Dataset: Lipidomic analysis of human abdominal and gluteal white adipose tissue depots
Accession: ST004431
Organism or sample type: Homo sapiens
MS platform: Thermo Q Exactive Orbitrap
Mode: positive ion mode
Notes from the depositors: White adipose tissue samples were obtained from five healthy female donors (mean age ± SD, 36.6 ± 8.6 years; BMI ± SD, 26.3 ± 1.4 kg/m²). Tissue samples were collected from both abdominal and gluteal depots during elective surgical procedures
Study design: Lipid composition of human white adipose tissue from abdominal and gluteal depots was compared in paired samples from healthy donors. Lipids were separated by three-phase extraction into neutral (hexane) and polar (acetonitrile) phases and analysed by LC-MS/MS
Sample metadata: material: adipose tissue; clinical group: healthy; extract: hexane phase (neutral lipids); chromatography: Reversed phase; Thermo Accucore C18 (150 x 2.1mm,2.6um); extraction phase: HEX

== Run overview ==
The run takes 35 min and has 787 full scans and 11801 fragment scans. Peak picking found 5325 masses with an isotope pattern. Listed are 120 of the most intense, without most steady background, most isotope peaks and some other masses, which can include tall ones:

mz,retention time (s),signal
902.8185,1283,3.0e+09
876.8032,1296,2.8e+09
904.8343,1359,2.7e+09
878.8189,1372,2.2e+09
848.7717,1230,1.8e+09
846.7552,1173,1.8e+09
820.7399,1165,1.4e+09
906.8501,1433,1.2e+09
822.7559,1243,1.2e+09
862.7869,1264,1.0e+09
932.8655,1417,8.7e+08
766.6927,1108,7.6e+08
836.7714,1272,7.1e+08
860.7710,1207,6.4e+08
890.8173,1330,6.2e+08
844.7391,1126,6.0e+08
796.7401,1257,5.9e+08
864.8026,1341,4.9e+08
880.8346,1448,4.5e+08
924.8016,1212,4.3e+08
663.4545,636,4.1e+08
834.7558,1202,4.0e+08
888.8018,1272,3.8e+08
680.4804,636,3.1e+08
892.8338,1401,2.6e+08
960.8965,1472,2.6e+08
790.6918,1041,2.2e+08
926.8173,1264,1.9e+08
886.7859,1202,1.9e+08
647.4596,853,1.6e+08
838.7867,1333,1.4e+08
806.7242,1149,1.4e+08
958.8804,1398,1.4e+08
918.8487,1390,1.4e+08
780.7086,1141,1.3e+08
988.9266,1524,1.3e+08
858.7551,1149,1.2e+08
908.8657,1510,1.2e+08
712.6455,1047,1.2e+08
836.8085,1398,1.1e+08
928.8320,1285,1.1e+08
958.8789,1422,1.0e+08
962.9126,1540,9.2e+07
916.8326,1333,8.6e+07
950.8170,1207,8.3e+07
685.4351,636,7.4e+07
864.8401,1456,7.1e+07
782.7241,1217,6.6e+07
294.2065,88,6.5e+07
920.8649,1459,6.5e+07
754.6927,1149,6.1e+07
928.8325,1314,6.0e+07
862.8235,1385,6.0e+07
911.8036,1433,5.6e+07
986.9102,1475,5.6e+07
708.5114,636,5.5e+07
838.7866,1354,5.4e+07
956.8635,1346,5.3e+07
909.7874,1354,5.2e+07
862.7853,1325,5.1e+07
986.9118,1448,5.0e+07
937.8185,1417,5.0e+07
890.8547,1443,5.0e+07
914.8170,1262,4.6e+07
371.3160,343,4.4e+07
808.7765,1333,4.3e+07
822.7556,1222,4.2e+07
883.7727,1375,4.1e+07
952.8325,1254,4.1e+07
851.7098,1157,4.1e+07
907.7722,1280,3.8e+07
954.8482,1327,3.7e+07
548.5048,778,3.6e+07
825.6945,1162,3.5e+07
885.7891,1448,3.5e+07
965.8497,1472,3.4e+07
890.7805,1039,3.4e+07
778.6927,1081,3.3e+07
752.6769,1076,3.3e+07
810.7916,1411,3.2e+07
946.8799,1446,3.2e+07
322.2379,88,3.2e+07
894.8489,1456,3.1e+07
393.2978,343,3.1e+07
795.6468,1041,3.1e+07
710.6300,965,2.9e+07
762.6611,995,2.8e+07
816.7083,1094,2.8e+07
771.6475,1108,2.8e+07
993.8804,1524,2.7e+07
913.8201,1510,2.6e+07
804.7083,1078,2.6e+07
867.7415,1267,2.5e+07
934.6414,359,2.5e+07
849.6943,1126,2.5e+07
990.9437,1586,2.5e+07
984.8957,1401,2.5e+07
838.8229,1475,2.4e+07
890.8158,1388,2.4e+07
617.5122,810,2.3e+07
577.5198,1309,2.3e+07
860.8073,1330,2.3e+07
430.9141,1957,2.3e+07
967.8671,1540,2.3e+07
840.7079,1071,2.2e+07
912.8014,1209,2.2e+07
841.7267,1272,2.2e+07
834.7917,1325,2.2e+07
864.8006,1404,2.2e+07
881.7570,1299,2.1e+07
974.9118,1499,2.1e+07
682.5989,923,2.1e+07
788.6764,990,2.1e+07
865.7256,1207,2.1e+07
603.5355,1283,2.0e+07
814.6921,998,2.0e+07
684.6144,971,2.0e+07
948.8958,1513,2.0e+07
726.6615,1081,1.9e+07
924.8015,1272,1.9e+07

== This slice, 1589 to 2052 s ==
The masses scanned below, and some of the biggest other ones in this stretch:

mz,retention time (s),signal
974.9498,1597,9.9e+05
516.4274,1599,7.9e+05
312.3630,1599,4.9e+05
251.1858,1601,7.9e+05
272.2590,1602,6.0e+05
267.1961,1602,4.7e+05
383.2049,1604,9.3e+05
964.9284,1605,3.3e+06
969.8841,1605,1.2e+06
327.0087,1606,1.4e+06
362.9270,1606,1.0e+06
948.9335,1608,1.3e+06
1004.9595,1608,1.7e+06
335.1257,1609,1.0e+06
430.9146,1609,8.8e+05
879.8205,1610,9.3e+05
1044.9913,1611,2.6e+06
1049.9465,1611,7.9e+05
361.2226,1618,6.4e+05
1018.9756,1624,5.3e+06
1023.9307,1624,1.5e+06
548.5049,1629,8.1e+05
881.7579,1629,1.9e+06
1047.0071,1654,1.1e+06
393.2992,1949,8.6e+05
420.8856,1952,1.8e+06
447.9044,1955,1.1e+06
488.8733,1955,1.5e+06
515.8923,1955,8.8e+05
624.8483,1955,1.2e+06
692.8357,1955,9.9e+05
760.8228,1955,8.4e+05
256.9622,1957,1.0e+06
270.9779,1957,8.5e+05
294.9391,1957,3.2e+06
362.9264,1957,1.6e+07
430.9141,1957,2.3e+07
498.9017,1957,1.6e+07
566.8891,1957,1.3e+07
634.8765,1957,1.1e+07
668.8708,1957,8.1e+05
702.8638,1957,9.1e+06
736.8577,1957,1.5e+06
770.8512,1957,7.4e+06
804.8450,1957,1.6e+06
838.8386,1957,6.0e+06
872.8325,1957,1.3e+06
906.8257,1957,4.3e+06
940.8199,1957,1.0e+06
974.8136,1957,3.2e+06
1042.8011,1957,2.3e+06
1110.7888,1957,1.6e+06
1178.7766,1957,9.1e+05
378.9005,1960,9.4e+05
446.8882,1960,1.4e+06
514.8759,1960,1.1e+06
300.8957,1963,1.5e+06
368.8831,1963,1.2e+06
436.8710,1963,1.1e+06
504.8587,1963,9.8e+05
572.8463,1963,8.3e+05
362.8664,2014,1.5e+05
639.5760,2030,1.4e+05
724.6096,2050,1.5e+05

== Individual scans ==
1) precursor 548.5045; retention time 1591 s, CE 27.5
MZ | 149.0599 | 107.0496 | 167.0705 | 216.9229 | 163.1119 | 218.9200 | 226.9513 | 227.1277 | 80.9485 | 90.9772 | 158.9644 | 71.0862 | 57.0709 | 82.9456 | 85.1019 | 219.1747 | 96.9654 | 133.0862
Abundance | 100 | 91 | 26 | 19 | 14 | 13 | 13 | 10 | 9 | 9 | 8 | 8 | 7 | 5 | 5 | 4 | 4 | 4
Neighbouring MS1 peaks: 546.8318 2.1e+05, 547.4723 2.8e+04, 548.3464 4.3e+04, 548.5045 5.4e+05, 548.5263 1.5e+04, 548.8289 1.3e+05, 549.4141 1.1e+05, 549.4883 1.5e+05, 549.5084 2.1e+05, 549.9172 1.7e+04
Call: Likely Irganox 1076, CCCCCCCCCCCCCCCCCCOC(=O)CCc1cc(C(C)(C)C)c(O)c(C(C)(C)C)c1 or a close isomer (C35H62O3, [M+NH4]+). Confidence 0.82. Class: Fatty Acyls.
Peaks: m/z 219.1747 C15H23O+ | m/z 167.0705 C9H11O3+ | m/z 163.1119 C11H15O+ | m/z 149.0599 C9H9O2+ | m/z 107.0496 C7H7O+ | m/z 85.1019 C6H13+ | m/z 71.0862 C5H11+ | m/z 57.0709 C4H9+

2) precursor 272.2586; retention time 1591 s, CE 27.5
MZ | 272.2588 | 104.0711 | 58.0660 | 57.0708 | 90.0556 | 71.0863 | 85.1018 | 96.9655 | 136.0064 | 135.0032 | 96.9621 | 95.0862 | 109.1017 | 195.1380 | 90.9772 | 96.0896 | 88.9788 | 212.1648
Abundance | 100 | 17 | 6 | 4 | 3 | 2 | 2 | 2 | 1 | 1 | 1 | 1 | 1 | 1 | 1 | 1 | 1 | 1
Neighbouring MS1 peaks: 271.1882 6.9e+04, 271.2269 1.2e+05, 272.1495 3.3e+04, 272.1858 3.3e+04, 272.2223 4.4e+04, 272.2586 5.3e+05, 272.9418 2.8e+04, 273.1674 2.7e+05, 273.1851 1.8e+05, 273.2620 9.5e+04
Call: Likely 2-(Dodecyldimethylammonio)acetate, CCCCCCCCCCCC[N+](C)(C)CC(=O)[O-] or a close isomer (C16H33NO2, [M+H]+). Confidence 0.70. Class: Carboxylic acids and derivatives.
Peaks: m/z 272.2588 C16H34NO2+ precursor | m/z 109.1017 C8H13+ | m/z 104.0711 C4H10NO2+ (loss of C12H24) | m/z 95.0862 C7H11+ | m/z 90.0556 C3H8NO2+ (loss of C13H26) | m/z 85.1018 C6H13+ (loss of C10H21NO2) | m/z 71.0863 C5H11+ | m/z 58.0660 C3H8N+ | m/z 57.0708 C4H9+

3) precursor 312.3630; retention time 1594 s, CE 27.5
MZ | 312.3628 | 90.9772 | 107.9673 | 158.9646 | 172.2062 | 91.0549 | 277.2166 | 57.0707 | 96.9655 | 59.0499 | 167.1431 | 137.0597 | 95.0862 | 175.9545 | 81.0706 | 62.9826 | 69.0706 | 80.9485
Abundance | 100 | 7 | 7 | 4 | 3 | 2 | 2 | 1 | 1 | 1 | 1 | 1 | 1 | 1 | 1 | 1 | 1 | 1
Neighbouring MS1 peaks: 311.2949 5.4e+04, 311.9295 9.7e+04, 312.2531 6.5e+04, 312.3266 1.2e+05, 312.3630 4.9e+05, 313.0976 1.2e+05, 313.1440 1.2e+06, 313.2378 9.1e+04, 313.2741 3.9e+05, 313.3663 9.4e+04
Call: Best ion formula, uncertain: C21H46N+. The call may need more than this one scan.

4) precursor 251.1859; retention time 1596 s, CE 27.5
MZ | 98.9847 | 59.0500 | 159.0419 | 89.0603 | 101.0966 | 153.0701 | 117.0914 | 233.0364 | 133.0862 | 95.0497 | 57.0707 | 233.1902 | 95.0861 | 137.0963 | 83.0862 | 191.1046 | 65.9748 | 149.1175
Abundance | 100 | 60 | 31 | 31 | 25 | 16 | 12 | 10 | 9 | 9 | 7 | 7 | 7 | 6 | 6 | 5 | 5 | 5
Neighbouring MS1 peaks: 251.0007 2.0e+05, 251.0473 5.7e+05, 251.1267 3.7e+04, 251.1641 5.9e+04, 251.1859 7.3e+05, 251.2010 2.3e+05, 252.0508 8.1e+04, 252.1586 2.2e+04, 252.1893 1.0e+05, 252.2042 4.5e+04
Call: C12H27O5+; most likely C12H26O5 as [M+H]+. No structure assigned. The spectrum may be mixed.

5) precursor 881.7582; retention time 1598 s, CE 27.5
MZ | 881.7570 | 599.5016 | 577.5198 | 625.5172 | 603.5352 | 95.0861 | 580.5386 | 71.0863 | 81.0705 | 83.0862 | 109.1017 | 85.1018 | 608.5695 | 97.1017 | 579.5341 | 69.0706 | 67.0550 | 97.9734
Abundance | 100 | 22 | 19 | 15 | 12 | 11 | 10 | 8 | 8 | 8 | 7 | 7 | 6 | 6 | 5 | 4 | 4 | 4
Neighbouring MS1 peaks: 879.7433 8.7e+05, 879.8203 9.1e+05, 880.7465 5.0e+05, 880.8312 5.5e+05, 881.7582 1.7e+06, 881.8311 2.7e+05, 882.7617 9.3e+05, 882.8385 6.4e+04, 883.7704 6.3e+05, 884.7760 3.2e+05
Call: C55H102NaO6+; most likely C55H102O6 as [M+Na]+. No structure assigned. Confidence 0.86. Class: Glycerolipids. This scan alone may not settle the call.
Peaks: m/z 881.7570 C55H102NaO6+ precursor | m/z 603.5352 C37H72NaO4+ | m/z 599.5016 C37H68NaO4+ | m/z 579.5341 C35H72NaO4+ | m/z 109.1017 C8H13+ | m/z 97.1017 C7H13+ | m/z 95.0861 C7H11+ | m/z 85.1018 C6H13+ | m/z 83.0862 C6H11+ | m/z 81.0705 C6H9+ | m/z 71.0863 C5H11+ | m/z 69.0706 C5H9+ | m/z 67.0550 C5H7+

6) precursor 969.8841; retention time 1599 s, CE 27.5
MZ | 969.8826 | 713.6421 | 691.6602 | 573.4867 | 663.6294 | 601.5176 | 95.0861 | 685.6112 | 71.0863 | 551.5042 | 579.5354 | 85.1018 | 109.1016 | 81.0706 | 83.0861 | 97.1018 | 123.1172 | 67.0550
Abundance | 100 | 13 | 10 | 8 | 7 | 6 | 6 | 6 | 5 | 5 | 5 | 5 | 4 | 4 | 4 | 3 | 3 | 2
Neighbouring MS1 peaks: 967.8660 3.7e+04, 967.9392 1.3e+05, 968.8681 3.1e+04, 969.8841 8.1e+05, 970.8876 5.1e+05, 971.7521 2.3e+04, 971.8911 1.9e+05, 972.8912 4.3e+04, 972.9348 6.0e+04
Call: The ion is C61H118NaO6+. Confidence 0.94. Class: Glycerolipids.
Peaks: m/z 969.8826 C61H118NaO6+ precursor | m/z 691.6602 C43H88NaO4+ | m/z 685.6112 C43H82NaO4+ | m/z 601.5176 C37H70NaO4+ | m/z 573.4867 C35H66NaO4+ | m/z 109.1016 C8H13+ | m/z 97.1018 C7H13+ | m/z 95.0861 C7H11+ | m/z 85.1018 C6H13+ | m/z 83.0861 C6H11+ | m/z 81.0706 C6H9+ | m/z 71.0863 C5H11+ | m/z 67.0550 C5H7+

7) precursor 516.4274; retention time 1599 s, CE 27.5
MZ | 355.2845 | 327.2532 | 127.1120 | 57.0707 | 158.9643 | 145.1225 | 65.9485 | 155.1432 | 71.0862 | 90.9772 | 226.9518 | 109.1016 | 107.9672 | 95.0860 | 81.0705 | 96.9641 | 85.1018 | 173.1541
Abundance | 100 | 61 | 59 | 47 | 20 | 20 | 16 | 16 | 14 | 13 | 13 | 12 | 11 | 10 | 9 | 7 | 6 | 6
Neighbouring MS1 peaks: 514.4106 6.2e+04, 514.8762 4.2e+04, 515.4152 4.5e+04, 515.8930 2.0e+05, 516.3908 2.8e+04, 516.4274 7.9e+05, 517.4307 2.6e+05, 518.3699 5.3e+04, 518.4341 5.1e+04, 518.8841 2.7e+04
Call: The ion is C29H58NO6+.

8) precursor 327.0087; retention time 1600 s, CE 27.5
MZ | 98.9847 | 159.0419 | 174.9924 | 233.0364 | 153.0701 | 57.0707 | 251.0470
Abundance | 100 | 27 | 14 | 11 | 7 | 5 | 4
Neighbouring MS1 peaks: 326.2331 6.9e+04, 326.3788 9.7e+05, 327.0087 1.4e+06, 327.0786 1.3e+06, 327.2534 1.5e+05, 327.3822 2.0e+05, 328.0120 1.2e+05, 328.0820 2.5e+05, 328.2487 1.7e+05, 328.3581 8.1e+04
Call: Best ion formula, uncertain: C9H19Cl3O4P+. Confidence 0.88. Class: Organic phosphoric acids and derivatives. The spectrum may be mixed.
Peaks: m/z 57.0707 C4H9+

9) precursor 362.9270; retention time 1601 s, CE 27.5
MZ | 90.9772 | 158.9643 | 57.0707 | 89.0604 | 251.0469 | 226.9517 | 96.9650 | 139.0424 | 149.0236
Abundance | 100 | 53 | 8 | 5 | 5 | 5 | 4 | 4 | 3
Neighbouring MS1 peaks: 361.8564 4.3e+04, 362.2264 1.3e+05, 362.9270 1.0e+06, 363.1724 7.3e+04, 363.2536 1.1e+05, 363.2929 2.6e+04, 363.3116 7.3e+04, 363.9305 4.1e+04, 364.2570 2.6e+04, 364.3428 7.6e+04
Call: Reads as salt cluster ion. Confidence 0.94.

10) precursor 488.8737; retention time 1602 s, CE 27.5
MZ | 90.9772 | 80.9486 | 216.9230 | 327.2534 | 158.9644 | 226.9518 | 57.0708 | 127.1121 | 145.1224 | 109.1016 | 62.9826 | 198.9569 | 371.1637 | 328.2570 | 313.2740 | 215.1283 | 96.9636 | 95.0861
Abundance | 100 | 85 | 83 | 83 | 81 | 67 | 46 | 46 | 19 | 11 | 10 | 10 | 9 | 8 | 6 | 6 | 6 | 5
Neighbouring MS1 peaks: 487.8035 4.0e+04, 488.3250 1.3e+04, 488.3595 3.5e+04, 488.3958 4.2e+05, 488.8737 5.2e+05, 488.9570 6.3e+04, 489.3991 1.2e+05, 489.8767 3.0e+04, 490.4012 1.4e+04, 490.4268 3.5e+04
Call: Likely salt cluster ion: C6O6ClF9Na5+. Confidence 0.73.

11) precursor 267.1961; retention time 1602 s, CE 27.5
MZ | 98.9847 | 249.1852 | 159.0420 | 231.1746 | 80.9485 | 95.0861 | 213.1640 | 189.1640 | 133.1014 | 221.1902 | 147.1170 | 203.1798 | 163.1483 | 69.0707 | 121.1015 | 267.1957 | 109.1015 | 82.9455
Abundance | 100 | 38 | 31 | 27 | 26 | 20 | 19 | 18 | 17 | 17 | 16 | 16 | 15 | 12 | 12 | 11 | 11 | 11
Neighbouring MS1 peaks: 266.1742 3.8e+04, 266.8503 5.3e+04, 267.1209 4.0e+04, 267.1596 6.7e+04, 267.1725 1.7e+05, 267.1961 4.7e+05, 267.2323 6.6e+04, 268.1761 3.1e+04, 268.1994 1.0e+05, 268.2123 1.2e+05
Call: The ion is C16H27O3+. Confidence 0.96. The spectrum may be mixed.
Peaks: m/z 267.1957 C16H27O3+ precursor | m/z 249.1852 C16H25O2+ (loss of H2O) | m/z 231.1746 C16H23O+ (loss of 2 H2O) | m/z 221.1902 C15H25O+ (loss of CH2O2) | m/z 213.1640 C16H21+ (loss of 3 H2O) | m/z 203.1798 C15H23+ (loss of CH2O2 + H2O) | m/z 189.1640 C14H21+ (loss of C2H6O3) | m/z 163.1483 C12H19+ (loss of C4H8O3) | m/z 147.1170 C11H15+ (loss of C5H12O3) | m/z 133.1014 C10H13+ (loss of C6H14O3) | m/z 109.1015 C8H13+ (loss of C8H14O3) | m/z 95.0861 C7H11+ (loss of C9H16O3) | m/z 69.0707 C5H9+ (loss of C11H18O3)

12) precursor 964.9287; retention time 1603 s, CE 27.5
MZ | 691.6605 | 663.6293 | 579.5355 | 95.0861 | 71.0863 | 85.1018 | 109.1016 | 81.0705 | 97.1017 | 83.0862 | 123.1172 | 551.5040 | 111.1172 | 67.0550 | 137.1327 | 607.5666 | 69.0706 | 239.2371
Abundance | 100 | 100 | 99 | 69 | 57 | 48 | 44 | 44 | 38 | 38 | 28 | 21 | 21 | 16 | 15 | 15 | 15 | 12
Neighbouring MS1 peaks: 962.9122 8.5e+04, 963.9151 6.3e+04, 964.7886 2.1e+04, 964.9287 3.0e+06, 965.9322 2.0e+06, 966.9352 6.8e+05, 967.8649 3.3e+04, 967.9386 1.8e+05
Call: Level 3: TG 58:0 | C61H118O6 | [M+NH4]+. Sum composition; the individual chains are not resolved.
Peaks: m/z 663.6293 C43H83O4+ | m/z 607.5666 C39H75O4+ | m/z 579.5355 C37H71O4+ | m/z 551.5040 C35H67O4+ | m/z 239.2371 C16H31O+ | m/z 137.1327 C10H17+ | m/z 111.1172 C8H15+ | m/z 109.1016 C8H13+ | m/z 97.1017 C7H13+ | m/z 95.0861 C7H11+ | m/z 85.1018 C6H13+ | m/z 83.0862 C6H11+ | m/z 81.0705 C6H9+ | m/z 71.0863 C5H11+ | m/z 69.0706 C5H9+ | m/z 67.0550 C5H7+

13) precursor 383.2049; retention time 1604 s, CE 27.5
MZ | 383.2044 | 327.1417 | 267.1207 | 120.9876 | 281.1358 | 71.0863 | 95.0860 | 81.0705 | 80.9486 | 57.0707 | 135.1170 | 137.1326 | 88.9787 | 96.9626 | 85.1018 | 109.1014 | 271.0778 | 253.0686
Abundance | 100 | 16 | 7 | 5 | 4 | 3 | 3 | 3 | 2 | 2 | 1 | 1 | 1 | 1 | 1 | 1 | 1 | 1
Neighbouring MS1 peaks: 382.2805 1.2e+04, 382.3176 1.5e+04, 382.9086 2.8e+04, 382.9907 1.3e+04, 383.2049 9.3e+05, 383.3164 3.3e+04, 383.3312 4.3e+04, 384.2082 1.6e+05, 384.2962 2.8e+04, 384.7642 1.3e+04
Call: The ion is C18H32NaO7+.

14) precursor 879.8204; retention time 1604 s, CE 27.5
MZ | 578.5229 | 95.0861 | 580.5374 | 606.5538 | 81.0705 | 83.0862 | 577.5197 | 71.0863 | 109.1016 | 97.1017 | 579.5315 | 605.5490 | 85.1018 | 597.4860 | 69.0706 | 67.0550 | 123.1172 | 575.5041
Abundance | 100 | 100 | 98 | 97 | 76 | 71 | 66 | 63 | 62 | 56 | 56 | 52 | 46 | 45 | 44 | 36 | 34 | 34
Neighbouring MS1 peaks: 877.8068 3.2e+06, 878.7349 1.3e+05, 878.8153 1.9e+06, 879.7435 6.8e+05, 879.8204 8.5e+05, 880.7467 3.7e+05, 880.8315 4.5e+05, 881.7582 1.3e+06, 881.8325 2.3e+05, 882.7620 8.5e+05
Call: Low-mass fragments fit 109.1016 C8H13+, 97.1017 C7H13+, 95.0861 C7H11+, 85.1018 C6H13+, 83.0862 C6H11+, 81.0705 C6H9+, 71.0863 C5H11+, 69.0706 C5H9+, 67.0550 C5H7+. No confident formula. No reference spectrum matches.

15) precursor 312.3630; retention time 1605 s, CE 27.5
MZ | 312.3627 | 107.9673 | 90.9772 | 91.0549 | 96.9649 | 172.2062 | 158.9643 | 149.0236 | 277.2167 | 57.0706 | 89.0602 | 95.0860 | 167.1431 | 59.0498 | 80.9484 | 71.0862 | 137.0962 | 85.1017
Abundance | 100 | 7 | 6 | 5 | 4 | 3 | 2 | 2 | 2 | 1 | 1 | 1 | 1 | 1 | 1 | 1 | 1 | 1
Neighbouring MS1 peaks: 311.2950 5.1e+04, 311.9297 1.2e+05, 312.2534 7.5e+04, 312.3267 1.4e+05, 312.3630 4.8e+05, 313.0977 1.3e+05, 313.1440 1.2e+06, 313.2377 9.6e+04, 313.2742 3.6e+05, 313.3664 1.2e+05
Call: Best ion formula, uncertain: C21H46N+. The call may need more than this one scan.

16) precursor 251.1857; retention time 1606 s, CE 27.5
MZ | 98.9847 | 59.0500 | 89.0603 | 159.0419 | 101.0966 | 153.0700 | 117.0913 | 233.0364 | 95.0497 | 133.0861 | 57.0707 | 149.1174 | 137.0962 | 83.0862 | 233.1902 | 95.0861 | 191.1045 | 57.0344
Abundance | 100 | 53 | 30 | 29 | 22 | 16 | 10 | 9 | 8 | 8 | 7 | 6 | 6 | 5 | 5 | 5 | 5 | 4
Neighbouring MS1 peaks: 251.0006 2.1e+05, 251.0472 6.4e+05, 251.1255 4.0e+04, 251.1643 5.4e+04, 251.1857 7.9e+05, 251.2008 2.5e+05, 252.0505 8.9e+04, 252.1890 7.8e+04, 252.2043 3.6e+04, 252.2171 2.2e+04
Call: C12H27O5+; most likely C12H26O5 as [M+H]+. No structure assigned. The spectrum may be mixed.

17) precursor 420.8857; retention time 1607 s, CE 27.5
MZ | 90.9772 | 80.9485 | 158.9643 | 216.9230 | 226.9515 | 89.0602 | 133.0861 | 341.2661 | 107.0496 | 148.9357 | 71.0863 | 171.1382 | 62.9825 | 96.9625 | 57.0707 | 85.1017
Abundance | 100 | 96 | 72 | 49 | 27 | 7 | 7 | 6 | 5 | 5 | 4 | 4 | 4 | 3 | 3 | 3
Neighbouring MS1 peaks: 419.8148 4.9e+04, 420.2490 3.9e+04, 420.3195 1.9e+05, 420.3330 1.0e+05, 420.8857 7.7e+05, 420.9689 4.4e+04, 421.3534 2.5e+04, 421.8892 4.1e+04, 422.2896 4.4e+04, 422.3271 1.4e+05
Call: Reads as inorganic or metal-containing ion. Confidence 0.80.

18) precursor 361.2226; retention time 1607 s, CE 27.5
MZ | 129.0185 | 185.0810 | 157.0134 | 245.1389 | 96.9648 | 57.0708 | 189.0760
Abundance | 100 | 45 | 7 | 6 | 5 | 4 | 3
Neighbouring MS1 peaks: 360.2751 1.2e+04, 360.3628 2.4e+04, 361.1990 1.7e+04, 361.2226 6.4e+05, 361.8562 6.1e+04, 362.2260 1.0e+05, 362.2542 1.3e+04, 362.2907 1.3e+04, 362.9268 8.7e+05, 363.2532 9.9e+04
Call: Likely Tributyl citrate, CCCCOC(=O)CC(O)(CC(=O)OCCCC)C(=O)OCCCC (C18H32O7, [M+H]+). Confidence 0.83. Class: Carboxylic acids and derivatives.
Structure candidates for C18H32O7 [M+H]+, most likely first: 83% Tributyl citrate, CCCCOC(=O)CC(O)(CC(=O)OCCCC)C(=O)OCCCC | 5% tris(2-methylpropyl) 2-hydroxypropane-1,2,3-tricarboxylate, CC(C)COC(=O)CC(O)(CC(=O)OCC(C)C)C(=O)OCC(C)C | 12% none of these
Peaks: m/z 245.1389 C12H21O5+ (loss of C6H12O2) | m/z 185.0810 C9H13O4+ (loss of C9H20O3) | m/z 157.0134 C6H5O5+ | m/z 129.0185 C5H5O4+

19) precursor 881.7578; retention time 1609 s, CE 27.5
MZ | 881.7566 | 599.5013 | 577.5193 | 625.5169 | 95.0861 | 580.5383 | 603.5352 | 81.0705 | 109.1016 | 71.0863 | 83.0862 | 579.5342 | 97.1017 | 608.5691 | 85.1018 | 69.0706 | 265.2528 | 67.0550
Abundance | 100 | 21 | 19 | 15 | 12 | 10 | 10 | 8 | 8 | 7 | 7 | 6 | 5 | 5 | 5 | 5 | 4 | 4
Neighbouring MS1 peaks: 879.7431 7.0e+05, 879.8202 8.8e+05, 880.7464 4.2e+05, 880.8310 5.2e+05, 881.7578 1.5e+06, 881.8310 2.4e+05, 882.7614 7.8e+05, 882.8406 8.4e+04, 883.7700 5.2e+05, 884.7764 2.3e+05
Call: The ion is C55H102NaO6+. Confidence 0.96. Class: Glycerolipids.
Peaks: m/z 881.7566 C55H102NaO6+ precursor | m/z 603.5352 C37H72NaO4+ | m/z 579.5342 C35H72NaO4+ | m/z 577.5193 C35H70NaO4+ | m/z 109.1016 C8H13+ | m/z 97.1017 C7H13+ | m/z 95.0861 C7H11+ | m/z 85.1018 C6H13+ | m/z 83.0862 C6H11+ | m/z 81.0705 C6H9+ | m/z 71.0863 C5H11+ | m/z 69.0706 C5H9+ | m/z 67.0550 C5H7+

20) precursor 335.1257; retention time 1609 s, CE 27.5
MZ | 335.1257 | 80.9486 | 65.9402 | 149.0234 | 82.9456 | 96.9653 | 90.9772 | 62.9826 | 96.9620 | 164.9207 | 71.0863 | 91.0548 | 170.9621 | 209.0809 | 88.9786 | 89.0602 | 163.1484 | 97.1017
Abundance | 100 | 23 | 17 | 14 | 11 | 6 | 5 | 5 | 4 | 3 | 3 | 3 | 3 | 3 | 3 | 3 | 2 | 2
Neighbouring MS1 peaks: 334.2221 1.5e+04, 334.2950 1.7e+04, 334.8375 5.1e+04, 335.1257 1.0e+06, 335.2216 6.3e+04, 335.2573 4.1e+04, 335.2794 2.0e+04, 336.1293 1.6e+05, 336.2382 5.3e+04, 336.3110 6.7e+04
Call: The ion is C19H20NaO4+. This ion alone may not settle the call.

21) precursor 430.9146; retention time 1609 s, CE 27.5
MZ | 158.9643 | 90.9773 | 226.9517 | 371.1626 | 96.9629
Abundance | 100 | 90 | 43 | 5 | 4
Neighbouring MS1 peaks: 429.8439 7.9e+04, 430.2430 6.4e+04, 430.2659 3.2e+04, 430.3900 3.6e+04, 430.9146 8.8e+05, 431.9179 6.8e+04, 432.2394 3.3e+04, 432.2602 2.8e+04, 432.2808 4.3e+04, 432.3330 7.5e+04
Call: Reads as salt cluster ion. Confidence 0.84.

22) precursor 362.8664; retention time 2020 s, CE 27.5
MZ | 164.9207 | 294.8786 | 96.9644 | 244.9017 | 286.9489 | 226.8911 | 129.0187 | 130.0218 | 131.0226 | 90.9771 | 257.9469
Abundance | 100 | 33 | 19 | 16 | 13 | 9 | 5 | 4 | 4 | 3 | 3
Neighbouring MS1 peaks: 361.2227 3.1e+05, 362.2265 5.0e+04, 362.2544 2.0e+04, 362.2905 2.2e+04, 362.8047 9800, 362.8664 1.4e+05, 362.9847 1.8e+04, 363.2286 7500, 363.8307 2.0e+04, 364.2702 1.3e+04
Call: Reads as inorganic or metal-containing ion. Confidence 0.80.

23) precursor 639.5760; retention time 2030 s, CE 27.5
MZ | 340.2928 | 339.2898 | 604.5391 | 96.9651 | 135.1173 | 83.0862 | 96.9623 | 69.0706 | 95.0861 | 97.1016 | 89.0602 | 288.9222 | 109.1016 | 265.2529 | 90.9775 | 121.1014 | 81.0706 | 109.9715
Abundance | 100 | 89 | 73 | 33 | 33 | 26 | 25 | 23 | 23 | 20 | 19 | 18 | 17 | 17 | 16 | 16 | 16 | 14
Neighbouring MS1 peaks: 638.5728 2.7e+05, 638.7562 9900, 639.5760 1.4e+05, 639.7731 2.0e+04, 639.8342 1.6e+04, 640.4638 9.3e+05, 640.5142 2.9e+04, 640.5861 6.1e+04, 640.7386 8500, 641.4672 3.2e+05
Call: The ion is C39H76NO5+. What was isolated is the M+1 isotope of that ion.

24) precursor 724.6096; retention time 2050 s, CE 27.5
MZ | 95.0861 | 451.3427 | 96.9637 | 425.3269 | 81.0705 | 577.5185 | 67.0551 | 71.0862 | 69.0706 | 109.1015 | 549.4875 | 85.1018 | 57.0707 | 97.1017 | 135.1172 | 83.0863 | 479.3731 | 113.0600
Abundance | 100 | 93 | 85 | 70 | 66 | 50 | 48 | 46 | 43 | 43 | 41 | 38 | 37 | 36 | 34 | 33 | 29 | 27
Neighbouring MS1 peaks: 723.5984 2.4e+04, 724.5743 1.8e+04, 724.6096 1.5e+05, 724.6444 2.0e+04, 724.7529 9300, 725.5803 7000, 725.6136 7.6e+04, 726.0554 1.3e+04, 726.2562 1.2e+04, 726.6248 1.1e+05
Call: Best ion formula, uncertain: C43H82NO7+.
Peaks: m/z 451.3427 C27H47O5+ | m/z 425.3269 C25H45O5+ | m/z 113.0600 C6H9O2+ | m/z 109.1015 C8H13+ | m/z 97.1017 C7H13+ | m/z 95.0861 C7H11+ | m/z 85.1018 C6H13+ | m/z 83.0863 C6H11+ | m/z 81.0705 C6H9+ | m/z 71.0862 C5H11+ | m/z 69.0706 C5H9+ | m/z 67.0551 C5H7+ | m/z 57.0707 C4H9+

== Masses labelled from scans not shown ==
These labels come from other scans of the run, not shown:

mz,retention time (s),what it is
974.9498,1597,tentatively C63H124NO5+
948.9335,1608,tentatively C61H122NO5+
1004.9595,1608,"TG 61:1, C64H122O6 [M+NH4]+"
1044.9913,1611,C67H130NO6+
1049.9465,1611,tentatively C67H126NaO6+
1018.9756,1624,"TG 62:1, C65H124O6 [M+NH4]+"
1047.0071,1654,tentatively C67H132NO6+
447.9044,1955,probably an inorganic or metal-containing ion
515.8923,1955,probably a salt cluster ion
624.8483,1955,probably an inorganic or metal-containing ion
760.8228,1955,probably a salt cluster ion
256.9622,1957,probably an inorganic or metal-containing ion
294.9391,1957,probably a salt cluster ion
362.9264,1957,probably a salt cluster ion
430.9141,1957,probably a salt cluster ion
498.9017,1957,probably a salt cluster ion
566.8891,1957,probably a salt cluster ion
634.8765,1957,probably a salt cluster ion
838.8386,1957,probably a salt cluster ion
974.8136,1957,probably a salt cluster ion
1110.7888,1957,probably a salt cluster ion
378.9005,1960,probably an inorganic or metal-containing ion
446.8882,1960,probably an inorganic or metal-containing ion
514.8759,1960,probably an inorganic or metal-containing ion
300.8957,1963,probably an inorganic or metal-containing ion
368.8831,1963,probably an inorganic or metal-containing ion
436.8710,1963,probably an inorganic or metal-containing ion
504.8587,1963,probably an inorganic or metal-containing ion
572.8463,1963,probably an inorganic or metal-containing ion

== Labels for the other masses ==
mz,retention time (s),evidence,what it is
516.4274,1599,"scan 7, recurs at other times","probably C29H58NO6+ (perhaps background, or a peak's tail)"
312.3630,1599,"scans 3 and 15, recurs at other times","tentatively C21H46N+ (perhaps background, or a peak's tail)"
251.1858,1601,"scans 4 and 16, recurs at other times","probably C12H26O5 [M+H]+ (the spectrum may be mixed) (perhaps background, or a peak's tail)"
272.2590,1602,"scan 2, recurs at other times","likely 2-(Dodecyldimethylammonio)acetate or an isomer, C16H33NO2 [M+H]+, usually a lab contaminant (perhaps background, or a peak's tail)"
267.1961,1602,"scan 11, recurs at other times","C16H27O3+ (the spectrum may be mixed) (perhaps background, or a peak's tail)"
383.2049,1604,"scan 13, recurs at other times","probably C18H32NaO7+ (perhaps background, or a peak's tail)"
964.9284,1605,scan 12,"TG 58:0, C61H118O6 [M+NH4]+"
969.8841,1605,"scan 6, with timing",probably [M+Na]+ of the molecule that gives 964.9284 (TG 58:0)
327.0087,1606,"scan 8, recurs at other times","tentatively C9H19Cl3O4P+ (the spectrum may be mixed) (perhaps background, or a peak's tail)"
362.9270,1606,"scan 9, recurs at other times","probably a salt cluster ion (perhaps background, or a peak's tail)"
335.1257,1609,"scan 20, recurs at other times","probably C19H20NaO4+ (perhaps background, or a peak's tail)"
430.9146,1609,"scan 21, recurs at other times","probably a salt cluster ion (perhaps background, or a peak's tail)"
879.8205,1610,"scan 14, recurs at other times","unassigned (perhaps background, or a peak's tail)"
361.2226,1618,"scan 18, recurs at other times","likely Tributyl citrate, C18H32O7 [M+H]+, usually a lab contaminant (perhaps background, or a peak's tail)"
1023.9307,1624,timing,probably [M+Na]+ of the molecule that gives 1018.9756 (TG 62:1)
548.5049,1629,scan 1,"likely Irganox 1076 or an isomer, C35H62O3 [M+NH4]+, usually a lab contaminant"
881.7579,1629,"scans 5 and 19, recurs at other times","probably C55H102O6 [M+Na]+ (perhaps background, or a peak's tail)"
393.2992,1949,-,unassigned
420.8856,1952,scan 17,probably an inorganic or metal-containing ion
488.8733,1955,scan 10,probably a salt cluster ion
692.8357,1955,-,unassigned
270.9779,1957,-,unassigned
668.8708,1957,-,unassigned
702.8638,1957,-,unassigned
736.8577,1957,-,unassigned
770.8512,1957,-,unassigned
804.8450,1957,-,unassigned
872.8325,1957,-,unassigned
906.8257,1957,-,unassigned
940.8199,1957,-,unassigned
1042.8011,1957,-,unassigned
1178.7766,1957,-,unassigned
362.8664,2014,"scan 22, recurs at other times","probably an inorganic or metal-containing ion (perhaps background, or a peak's tail)"
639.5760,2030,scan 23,perhaps an isotope peak of C39H76NO5+
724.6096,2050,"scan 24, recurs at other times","tentatively C43H82NO7+ (perhaps background, or a peak's tail)"

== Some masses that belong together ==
- At 1605 s, 2 masses probably come from one molecule, TG 58:0 (C61H118O6): 964.9284 [M+NH4]+ and 969.8841 [M+Na]+.
- At 1624 s, 2 masses probably come from one molecule, TG 62:1 (C65H124O6): 1018.9756 [M+NH4]+ and 1023.9307 [M+Na]+.